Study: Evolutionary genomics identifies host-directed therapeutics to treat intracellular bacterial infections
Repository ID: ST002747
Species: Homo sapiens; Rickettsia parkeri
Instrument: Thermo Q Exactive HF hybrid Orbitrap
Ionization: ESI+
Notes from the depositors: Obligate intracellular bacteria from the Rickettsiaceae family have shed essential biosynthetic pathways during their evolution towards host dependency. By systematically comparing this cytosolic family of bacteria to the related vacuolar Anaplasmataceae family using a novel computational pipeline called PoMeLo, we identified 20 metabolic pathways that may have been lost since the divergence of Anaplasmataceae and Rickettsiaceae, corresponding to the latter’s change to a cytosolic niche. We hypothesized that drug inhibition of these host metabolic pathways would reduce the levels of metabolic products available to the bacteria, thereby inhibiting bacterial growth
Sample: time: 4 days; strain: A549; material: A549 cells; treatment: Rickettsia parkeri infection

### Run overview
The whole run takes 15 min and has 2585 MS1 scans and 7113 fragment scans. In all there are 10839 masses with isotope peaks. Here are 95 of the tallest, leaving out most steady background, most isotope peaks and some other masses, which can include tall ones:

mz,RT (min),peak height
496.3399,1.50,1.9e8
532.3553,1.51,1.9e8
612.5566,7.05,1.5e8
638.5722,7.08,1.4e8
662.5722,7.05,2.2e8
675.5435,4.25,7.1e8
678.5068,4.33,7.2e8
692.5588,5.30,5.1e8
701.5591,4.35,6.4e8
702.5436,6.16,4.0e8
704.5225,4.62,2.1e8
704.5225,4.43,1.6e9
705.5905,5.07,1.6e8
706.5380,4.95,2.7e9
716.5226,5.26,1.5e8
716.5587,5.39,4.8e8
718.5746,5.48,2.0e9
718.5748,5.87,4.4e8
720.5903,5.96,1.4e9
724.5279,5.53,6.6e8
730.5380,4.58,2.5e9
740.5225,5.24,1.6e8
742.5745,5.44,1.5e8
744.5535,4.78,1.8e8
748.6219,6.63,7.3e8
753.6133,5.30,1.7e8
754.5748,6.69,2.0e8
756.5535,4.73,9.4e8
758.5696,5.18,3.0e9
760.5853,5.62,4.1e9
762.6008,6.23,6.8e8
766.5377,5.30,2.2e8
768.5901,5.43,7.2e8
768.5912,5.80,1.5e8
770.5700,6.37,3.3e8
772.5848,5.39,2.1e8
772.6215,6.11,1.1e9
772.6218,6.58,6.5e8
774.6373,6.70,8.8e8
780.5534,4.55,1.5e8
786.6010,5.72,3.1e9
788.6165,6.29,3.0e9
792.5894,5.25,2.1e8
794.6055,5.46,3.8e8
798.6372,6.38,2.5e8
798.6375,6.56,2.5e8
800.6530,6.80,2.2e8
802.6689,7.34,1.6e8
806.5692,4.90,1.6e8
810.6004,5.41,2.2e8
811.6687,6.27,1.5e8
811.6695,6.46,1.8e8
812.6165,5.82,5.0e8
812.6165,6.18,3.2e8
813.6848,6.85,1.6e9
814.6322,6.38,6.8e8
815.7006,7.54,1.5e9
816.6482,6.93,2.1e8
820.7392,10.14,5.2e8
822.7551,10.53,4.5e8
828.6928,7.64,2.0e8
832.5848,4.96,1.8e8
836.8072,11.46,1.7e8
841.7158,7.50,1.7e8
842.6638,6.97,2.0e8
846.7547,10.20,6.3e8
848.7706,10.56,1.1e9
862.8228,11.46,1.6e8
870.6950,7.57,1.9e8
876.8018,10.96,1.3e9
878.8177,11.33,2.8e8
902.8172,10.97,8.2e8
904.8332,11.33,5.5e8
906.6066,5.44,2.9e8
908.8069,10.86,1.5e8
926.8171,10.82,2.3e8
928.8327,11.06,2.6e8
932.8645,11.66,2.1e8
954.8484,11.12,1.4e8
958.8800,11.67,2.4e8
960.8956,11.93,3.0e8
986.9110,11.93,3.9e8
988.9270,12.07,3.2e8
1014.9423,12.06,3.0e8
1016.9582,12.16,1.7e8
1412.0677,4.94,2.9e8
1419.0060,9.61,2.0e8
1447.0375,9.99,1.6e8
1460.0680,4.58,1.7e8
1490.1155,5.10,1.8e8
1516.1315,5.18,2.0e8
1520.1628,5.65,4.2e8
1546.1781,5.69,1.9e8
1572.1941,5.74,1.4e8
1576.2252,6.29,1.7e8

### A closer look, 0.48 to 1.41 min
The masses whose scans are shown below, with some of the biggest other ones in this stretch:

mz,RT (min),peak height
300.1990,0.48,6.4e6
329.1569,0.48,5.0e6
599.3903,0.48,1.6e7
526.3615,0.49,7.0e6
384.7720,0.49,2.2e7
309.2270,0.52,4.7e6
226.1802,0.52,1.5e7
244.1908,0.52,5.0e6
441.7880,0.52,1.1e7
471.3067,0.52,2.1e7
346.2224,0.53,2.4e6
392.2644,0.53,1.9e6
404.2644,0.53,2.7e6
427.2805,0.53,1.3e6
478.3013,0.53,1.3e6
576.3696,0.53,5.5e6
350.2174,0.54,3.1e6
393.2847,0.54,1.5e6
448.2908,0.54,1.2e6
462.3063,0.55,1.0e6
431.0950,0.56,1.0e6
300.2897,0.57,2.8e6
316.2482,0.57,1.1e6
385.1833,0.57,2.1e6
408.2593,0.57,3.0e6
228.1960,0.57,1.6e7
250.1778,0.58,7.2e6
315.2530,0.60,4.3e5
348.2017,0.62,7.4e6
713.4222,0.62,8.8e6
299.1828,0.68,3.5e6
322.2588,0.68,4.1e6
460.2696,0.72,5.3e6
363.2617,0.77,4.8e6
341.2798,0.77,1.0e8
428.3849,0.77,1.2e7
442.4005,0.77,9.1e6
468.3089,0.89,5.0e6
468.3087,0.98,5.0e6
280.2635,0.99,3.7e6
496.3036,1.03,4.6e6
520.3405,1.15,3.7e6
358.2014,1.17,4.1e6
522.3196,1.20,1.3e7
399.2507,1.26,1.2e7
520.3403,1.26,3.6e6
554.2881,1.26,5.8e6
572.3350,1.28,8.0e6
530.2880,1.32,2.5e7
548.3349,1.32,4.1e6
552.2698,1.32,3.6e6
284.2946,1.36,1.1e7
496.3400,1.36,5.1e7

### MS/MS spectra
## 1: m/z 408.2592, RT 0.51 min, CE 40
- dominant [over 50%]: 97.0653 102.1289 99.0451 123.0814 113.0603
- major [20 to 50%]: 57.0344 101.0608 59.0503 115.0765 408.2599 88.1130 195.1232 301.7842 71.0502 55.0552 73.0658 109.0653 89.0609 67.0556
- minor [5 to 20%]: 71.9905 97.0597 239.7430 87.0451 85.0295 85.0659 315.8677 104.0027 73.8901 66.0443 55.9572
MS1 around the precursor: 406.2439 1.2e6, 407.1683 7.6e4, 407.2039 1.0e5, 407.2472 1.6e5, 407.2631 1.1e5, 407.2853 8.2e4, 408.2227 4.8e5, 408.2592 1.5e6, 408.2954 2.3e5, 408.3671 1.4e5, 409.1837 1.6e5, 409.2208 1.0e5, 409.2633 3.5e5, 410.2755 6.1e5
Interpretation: Ion formula probably C19H38NO8+.
Peak formulas, by exact mass:
- 55.0552 C4H7+
- 57.0344 C3H5O+
- 59.0503 C3H7O+
- 67.0556 C5H7+
- 71.0502 C4H7O+
- 73.0658 C4H9O+
- 85.0295 C4H5O2+
- 85.0659 C5H9O+
- 87.0451 C4H7O2+
- 89.0609 C4H9O2+
- 97.0653 C6H9O+
- 99.0451 C5H7O2+
- 101.0608 C5H9O2+
- 109.0653 C7H9O+
- 113.0603 C6H9O2+
- 115.0765 C6H11O2+
- 123.0814 C8H11O+
- 195.1232 C8H19O5+
- 408.2599 C19H38NO8+ precursor

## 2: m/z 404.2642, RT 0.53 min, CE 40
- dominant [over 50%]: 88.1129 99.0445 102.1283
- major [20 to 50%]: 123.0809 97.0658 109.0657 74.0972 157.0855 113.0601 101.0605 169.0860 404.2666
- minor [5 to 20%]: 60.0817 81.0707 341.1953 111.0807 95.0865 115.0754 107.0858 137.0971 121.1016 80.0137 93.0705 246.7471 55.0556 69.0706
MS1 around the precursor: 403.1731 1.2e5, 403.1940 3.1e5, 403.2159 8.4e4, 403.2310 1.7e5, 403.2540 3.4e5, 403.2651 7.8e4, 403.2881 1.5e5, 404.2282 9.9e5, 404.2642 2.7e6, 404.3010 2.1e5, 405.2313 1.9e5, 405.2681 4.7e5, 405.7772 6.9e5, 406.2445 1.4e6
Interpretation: The ion is C20H38NO7+. This scan alone may not settle the call.
Peak formulas, by exact mass:
- 69.0706 C5H9+
- 81.0707 C6H9+
- 93.0705 C7H9+
- 95.0865 C7H11+
- 97.0658 C6H9O+
- 99.0445 C5H7O2+
- 101.0605 C5H9O2+
- 107.0858 C8H11+
- 109.0657 C7H9O+
- 111.0807 C7H11O+
- 113.0601 C6H9O2+
- 115.0754 C6H11O2+
- 121.1016 C9H13+
- 123.0809 C8H11O+
- 137.0971 C9H13O+
- 404.2666 C20H38NO7+ precursor

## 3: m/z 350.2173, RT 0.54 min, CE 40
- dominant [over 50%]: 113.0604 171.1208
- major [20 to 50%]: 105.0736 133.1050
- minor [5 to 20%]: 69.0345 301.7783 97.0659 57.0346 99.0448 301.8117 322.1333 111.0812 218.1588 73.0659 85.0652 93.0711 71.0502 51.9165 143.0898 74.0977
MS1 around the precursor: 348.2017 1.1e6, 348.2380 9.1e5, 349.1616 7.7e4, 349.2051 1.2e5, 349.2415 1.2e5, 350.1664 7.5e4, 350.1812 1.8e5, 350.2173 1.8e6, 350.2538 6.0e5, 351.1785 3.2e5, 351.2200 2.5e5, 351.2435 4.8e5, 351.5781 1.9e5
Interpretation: Ion formula probably C16H32NO7+. This scan alone may not settle the call.

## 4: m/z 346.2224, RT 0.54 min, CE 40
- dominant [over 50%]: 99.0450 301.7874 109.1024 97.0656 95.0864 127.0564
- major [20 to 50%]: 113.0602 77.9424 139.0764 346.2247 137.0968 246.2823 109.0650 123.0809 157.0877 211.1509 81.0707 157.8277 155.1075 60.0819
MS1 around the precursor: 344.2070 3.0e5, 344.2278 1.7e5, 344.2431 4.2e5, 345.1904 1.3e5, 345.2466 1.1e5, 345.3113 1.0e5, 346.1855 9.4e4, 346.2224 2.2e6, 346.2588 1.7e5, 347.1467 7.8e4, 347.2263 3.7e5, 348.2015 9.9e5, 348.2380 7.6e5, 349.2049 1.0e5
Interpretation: Ion formula probably C17H32NO6+. This scan alone may not settle the call.
Peak formulas, by exact mass:
- 60.0819 C3H10N+
- 81.0707 C6H9+
- 95.0864 C7H11+
- 97.0656 C6H9O+
- 99.0450 C5H7O2+
- 109.0650 C7H9O+
- 109.1024 C8H13+
- 113.0602 C6H9O2+
- 123.0809 C8H11O+
- 137.0968 C9H13O+
- 139.0764 C8H11O2+
- 155.1075 C9H15O2+
- 157.0877 C8H13O3+
- 346.2247 C17H32NO6+ precursor

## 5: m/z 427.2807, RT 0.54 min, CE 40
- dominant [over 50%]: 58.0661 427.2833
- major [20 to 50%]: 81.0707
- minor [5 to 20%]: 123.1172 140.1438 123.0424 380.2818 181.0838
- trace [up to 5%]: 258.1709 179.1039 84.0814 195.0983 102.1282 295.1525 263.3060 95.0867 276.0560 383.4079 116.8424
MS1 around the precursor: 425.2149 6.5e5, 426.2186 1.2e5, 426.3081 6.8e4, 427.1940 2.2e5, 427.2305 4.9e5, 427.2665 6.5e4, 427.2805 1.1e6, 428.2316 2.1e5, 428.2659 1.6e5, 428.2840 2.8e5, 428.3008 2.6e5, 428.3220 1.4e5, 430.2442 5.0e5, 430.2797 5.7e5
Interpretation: C22H39N2O6+; most likely C22H38N2O6 as [M+H]+. No structure assigned.
Peak formulas, by exact mass:
- 58.0661 C3H8N+
- 81.0707 C6H9+
- 84.0814 C5H10N+
- 102.1282 C6H16N+
- 123.1172 C9H15+
- 140.1438 C9H18N+
- 179.1039 C6H15N2O4+
- 181.0838 C5H13N2O5+
- 195.0983 C6H15N2O5+
- 258.1709 C13H24NO4+
- 427.2833 C22H39N2O6+ precursor

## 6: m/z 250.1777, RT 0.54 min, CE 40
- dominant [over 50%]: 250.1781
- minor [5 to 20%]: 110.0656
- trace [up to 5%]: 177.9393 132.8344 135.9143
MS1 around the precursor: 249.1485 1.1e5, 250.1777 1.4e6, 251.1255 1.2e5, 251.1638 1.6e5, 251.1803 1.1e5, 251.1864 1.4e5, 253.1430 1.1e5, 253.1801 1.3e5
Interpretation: The ion is C13H25NNaO2+. Another ion of the same compound would help confirm this.

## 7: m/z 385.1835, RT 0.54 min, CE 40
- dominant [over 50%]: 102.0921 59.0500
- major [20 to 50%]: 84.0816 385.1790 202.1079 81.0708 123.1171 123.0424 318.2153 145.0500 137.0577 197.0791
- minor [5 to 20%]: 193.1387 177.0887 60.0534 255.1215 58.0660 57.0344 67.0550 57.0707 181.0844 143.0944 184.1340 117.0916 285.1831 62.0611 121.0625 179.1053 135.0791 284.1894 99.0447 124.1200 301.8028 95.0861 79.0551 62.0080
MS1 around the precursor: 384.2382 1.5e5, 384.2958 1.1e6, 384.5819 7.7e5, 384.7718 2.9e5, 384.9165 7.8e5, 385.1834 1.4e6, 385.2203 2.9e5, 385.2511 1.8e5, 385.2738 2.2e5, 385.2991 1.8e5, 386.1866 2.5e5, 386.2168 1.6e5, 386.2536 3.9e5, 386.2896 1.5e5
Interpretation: By mass alone: 123.1171 C9H15+, 117.0916 C6H13O2+, 102.0921 C5H12NO+, 99.0447 C5H7O2+, 95.0861 C7H11+, 84.0816 C5H10N+, 81.0708 C6H9+, 79.0551 C6H7+, 67.0550 C5H7+, 59.0500 C3H7O+, 58.0660 C3H8N+, 57.0707 C4H9+. Possible markers: 84.0816 (lysine or pipecolate immonium). The spectrum may be mixed.

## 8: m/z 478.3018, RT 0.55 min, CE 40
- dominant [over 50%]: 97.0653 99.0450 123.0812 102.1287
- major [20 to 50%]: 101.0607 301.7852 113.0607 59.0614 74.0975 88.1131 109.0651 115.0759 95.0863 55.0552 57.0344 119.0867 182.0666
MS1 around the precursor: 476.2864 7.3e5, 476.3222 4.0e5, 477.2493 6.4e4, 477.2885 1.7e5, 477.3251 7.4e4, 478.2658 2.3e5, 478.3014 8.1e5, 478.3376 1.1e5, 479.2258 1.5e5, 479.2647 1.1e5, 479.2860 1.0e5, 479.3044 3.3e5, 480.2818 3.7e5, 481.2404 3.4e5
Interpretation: Ranked ion formulas (unconfirmed): C23H44NO9+ 0.69. Assuming C23H44NO9+: assigned product ions: 182.0666 C5H12NO6+, 123.0812 C8H11O+, 119.0867 C9H11+, 115.0759 C6H11O2+, 113.0607 C6H9O2+, 109.0651 C7H9O+, 102.1287 C6H16N+, 101.0607 C5H9O2+, 99.0450 C5H7O2+, 97.0653 C6H9O+, 95.0863 C7H11+, 88.1131 C5H14N+, 74.0975 C4H12N+, 57.0344 C3H5O+, 55.0552 C4H7+.

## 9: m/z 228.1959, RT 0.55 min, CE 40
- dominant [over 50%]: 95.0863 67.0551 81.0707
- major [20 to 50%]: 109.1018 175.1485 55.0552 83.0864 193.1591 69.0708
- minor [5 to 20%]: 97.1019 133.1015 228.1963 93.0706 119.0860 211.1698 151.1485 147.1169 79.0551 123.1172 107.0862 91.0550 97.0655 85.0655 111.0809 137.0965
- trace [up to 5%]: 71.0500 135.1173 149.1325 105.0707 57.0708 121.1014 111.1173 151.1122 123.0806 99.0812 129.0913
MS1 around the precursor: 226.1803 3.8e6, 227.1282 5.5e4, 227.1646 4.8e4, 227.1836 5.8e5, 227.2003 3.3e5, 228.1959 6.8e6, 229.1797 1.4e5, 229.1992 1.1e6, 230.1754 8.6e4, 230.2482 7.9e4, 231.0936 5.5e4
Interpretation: The ion is C13H26NO2+.
Peak formulas, by exact mass:
- 55.0552 C4H7+
- 57.0708 C4H9+
- 67.0551 C5H7+
- 69.0708 C5H9+
- 71.0500 C4H7O+
- 79.0551 C6H7+
- 81.0707 C6H9+
- 83.0864 C6H11+
- 85.0655 C5H9O+
- 91.0550 C7H7+
- 93.0706 C7H9+
- 95.0863 C7H11+
- 97.0655 C6H9O+
- 97.1019 C7H13+
- 105.0707 C8H9+
- 107.0862 C8H11+
- 109.1018 C8H13+
- 111.0809 C7H11O+
- 119.0860 C9H11+
- 123.1172 C9H15+
- 133.1015 C10H13+
- 135.1173 C10H15+
- 147.1169 C11H15+
- 149.1325 C11H17+
- 151.1485 C11H19+
- 175.1485 C13H19+
- 193.1591 C13H21O+
- 211.1698 C13H23O2+
- 228.1963 C13H26NO2+ precursor

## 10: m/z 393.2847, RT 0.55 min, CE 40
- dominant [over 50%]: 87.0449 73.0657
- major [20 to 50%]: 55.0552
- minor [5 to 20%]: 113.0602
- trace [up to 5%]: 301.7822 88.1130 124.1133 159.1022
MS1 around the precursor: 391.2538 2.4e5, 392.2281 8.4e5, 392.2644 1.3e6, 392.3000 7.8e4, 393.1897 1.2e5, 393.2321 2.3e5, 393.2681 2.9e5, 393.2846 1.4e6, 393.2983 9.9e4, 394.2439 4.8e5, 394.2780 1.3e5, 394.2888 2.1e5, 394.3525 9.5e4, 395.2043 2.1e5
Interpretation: Ranked ion formulas (unconfirmed): C20H41O7+ 0.89. The first would be C20H40O7 as [M+H]+. Assuming C20H41O7+: assigned product ions: 113.0602 C6H9O2+, 87.0449 C4H7O2+, 73.0657 C4H9O+, 55.0552 C4H7+.

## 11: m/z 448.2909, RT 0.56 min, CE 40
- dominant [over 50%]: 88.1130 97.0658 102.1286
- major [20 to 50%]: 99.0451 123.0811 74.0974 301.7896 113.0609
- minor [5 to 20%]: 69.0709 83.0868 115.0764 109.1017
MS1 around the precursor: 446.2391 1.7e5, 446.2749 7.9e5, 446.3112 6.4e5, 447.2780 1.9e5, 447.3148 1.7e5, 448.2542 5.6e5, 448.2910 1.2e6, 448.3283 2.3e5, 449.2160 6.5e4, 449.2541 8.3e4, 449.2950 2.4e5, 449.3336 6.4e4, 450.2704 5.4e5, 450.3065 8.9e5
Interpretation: Ion formula probably C22H42NO8+.
Peak formulas, by exact mass:
- 69.0709 C5H9+
- 74.0974 C4H12N+
- 83.0868 C6H11+
- 88.1130 C5H14N+
- 97.0658 C6H9O+
- 99.0451 C5H7O2+
- 102.1286 C6H16N+
- 109.1017 C8H13+
- 113.0609 C6H9O2+
- 115.0764 C6H11O2+
- 123.0811 C8H11O+

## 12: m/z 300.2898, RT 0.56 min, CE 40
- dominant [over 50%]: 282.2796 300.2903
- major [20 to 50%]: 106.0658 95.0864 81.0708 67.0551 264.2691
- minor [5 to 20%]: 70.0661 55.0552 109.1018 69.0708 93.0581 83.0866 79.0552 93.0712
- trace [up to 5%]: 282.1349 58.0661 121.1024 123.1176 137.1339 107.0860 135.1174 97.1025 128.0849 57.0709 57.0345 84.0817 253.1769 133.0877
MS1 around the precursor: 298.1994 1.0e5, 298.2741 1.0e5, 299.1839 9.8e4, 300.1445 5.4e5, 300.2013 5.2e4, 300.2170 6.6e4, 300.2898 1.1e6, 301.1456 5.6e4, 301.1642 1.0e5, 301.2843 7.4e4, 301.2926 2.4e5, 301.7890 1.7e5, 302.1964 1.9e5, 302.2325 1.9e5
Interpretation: C18H38NO2+; most likely C18H37NO2 as [M+H]+. No structure assigned.

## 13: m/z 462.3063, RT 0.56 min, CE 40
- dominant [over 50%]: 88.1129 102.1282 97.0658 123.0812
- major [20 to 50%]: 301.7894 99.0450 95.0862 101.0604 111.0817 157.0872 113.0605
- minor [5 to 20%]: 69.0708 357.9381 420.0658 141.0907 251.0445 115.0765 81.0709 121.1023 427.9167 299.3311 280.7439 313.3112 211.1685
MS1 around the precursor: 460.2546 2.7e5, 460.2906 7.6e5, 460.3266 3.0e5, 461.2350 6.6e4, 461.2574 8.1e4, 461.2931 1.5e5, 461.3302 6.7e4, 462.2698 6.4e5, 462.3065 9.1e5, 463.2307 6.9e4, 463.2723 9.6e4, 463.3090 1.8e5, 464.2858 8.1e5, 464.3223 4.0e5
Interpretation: Ranked ion formulas (unconfirmed): C23H44NO8+ 0.83. Assuming C23H44NO8+: fragment formulas: 313.3112 C20H41O2+, 157.0872 C8H13O3+, 123.0812 C8H11O+, 121.1023 C9H13+, 115.0765 C6H11O2+, 113.0605 C6H9O2+, 111.0817 C7H11O+, 101.0604 C5H9O2+, 99.0450 C5H7O2+, 97.0658 C6H9O+, 95.0862 C7H11+, 81.0709 C6H9+, 69.0708 C5H9+.

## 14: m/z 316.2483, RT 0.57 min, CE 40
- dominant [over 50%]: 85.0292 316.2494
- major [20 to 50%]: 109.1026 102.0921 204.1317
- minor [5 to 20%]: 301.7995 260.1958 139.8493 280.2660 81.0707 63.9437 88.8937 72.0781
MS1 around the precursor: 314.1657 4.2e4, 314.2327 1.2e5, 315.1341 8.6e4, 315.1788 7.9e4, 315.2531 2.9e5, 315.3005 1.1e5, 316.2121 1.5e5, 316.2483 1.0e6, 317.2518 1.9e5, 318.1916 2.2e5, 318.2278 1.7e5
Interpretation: The ion is C17H34NO4+.
Peak formulas, by exact mass:
- 81.0707 C6H9+
- 85.0292 C4H5O2+
- 102.0921 C5H12NO+
- 109.1026 C8H13+
- 316.2494 C17H34NO4+ precursor

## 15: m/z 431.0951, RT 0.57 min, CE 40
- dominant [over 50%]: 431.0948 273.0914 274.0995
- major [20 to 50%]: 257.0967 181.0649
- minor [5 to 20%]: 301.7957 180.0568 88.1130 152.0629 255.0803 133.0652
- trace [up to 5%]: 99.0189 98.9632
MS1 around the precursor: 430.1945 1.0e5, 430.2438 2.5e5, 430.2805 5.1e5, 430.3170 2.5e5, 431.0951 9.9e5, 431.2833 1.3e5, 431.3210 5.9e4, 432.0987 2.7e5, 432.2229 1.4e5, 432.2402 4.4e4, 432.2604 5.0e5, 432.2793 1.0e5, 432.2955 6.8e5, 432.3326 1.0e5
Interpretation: By mass alone: 88.1130 C5H14N+.

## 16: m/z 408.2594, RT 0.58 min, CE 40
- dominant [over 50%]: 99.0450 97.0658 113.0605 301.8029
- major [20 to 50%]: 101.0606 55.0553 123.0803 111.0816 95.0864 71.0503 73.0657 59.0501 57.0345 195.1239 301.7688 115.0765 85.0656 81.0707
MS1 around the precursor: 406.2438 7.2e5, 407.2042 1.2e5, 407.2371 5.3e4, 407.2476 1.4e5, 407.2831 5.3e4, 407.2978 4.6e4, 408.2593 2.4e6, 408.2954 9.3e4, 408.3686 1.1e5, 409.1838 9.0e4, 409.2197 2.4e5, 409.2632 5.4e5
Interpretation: Ion formula probably C19H38NO8+.
Peak formulas, by exact mass:
- 55.0553 C4H7+
- 57.0345 C3H5O+
- 59.0501 C3H7O+
- 71.0503 C4H7O+
- 73.0657 C4H9O+
- 81.0707 C6H9+
- 85.0656 C5H9O+
- 95.0864 C7H11+
- 97.0658 C6H9O+
- 99.0450 C5H7O2+
- 101.0606 C5H9O2+
- 111.0816 C7H11O+
- 113.0605 C6H9O2+
- 115.0765 C6H11O2+
- 123.0803 C8H11O+
- 195.1239 C8H19O5+

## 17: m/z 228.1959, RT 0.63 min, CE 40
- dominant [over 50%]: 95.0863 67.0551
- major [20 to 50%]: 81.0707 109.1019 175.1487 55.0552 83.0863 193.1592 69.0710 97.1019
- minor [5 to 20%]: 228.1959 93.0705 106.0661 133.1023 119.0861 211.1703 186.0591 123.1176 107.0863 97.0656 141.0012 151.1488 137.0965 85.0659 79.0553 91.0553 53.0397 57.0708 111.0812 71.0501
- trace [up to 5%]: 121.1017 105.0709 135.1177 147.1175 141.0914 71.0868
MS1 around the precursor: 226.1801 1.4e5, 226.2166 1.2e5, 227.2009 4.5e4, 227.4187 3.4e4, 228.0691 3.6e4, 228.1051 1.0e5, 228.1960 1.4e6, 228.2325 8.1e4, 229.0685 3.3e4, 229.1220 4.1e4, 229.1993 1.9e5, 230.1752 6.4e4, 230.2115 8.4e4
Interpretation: The ion is C13H26NO2+.
Peak formulas, by exact mass:
- 53.0397 C4H5+
- 55.0552 C4H7+
- 57.0708 C4H9+
- 67.0551 C5H7+
- 69.0710 C5H9+
- 71.0501 C4H7O+
- 79.0553 C6H7+
- 81.0707 C6H9+
- 83.0863 C6H11+
- 85.0659 C5H9O+
- 91.0553 C7H7+
- 93.0705 C7H9+
- 95.0863 C7H11+
- 97.0656 C6H9O+
- 97.1019 C7H13+
- 105.0709 C8H9+
- 106.0661 C7H8N+
- 107.0863 C8H11+
- 109.1019 C8H13+
- 111.0812 C7H11O+
- 119.0861 C9H11+
- 121.1017 C9H13+
- 123.1176 C9H15+
- 133.1023 C10H13+
- 135.1177 C10H15+
- 147.1175 C11H15+
- 151.1488 C11H19+
- 175.1487 C13H19+
- 193.1592 C13H21O+
- 211.1703 C13H23O2+
- 228.1959 C13H26NO2+ precursor

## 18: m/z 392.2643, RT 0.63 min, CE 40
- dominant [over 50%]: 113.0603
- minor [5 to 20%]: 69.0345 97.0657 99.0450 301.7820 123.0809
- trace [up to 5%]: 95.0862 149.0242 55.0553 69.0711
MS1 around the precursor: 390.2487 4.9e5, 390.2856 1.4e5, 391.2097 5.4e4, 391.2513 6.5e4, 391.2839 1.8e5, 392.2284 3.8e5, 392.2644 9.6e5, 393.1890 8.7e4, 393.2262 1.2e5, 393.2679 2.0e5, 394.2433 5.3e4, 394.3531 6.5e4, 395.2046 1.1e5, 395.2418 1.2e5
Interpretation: The ion is C19H38NO7+.
Peak formulas, by exact mass:
- 69.0345 C4H5O+
- 95.0862 C7H11+
- 97.0657 C6H9O+
- 99.0450 C5H7O2+
- 113.0603 C6H9O2+
- 123.0809 C8H11O+
- 149.0242 C8H5O3+

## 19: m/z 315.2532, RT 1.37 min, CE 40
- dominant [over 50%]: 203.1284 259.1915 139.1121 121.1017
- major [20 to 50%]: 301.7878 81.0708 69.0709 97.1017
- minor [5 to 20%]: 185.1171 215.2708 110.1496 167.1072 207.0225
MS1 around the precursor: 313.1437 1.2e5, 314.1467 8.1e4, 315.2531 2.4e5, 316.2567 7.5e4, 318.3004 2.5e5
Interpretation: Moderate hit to Dibutyl sebacate, CCCCOC(=O)CCCCCCCCC(=O)OCCCC; C18H34O4 as [M+H]+. The formula is firmer than the structure.
Peak formulas, by exact mass:
- 69.0709 C5H9+
- 81.0708 C6H9+
- 97.1017 C7H13+
- 121.1017 C9H13+
- 139.1121 C9H15O+
- 167.1072 C10H15O2+
- 203.1284 C10H19O4+
- 259.1915 C14H27O4+

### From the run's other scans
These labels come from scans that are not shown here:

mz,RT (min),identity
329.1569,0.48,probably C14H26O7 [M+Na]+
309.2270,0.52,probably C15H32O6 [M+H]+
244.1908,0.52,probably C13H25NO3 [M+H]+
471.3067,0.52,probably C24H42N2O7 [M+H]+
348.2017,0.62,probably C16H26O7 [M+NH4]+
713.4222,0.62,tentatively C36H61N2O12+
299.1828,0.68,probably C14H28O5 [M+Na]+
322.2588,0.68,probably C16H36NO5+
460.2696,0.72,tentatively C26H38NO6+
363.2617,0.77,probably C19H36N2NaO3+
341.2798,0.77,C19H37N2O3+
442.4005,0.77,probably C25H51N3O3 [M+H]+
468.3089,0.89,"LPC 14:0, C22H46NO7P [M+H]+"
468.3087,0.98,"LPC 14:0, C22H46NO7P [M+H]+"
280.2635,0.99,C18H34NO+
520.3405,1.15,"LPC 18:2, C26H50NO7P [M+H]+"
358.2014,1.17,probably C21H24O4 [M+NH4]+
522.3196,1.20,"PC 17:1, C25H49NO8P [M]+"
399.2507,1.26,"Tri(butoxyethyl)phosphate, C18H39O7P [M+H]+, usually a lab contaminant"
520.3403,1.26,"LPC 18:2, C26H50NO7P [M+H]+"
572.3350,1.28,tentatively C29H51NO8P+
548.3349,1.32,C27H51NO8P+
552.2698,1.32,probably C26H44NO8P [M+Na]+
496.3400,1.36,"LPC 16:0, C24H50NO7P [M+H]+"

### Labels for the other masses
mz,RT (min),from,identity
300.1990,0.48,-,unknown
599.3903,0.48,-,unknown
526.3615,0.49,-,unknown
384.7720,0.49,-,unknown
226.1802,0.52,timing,probably [M+H-H2O]+ of the molecule that gives 244.1908 (C13H25NO3)
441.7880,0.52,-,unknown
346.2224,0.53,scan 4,tentatively C17H32NO6+
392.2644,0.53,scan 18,C19H38NO7+
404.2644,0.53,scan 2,probably C20H38NO7+
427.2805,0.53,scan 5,probably C22H38N2O6 [M+H]+
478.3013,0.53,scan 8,unknown
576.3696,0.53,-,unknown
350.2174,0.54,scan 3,tentatively C16H32NO7+
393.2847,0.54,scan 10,unknown
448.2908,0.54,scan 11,tentatively C22H42NO8+
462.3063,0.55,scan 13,unknown
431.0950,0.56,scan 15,unknown
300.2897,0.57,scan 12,probably C18H37NO2 [M+H]+
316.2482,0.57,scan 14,C17H34NO4+
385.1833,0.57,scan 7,unknown
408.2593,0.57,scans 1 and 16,tentatively C19H38NO8+
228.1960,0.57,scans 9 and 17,C13H26NO2+
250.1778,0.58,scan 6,probably C13H25NNaO2+
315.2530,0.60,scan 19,"tentatively Dibutyl sebacate or an isomer, C18H34O4 [M+H]+, usually a lab contaminant"
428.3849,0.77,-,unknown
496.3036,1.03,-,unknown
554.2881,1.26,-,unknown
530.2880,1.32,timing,probably [M+H]+ of the molecule that gives 552.2698 (C26H44NO8P)
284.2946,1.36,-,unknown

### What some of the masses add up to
- At 0.52 min, 2 masses probably come from one molecule, C13H25NO3: 244.1908 [M+H]+ and 226.1802 [M+H-H2O]+.
- At 1.32 min, 2 masses probably come from one molecule, C26H44NO8P: 552.2698 [M+Na]+ and 530.2880 [M+H]+.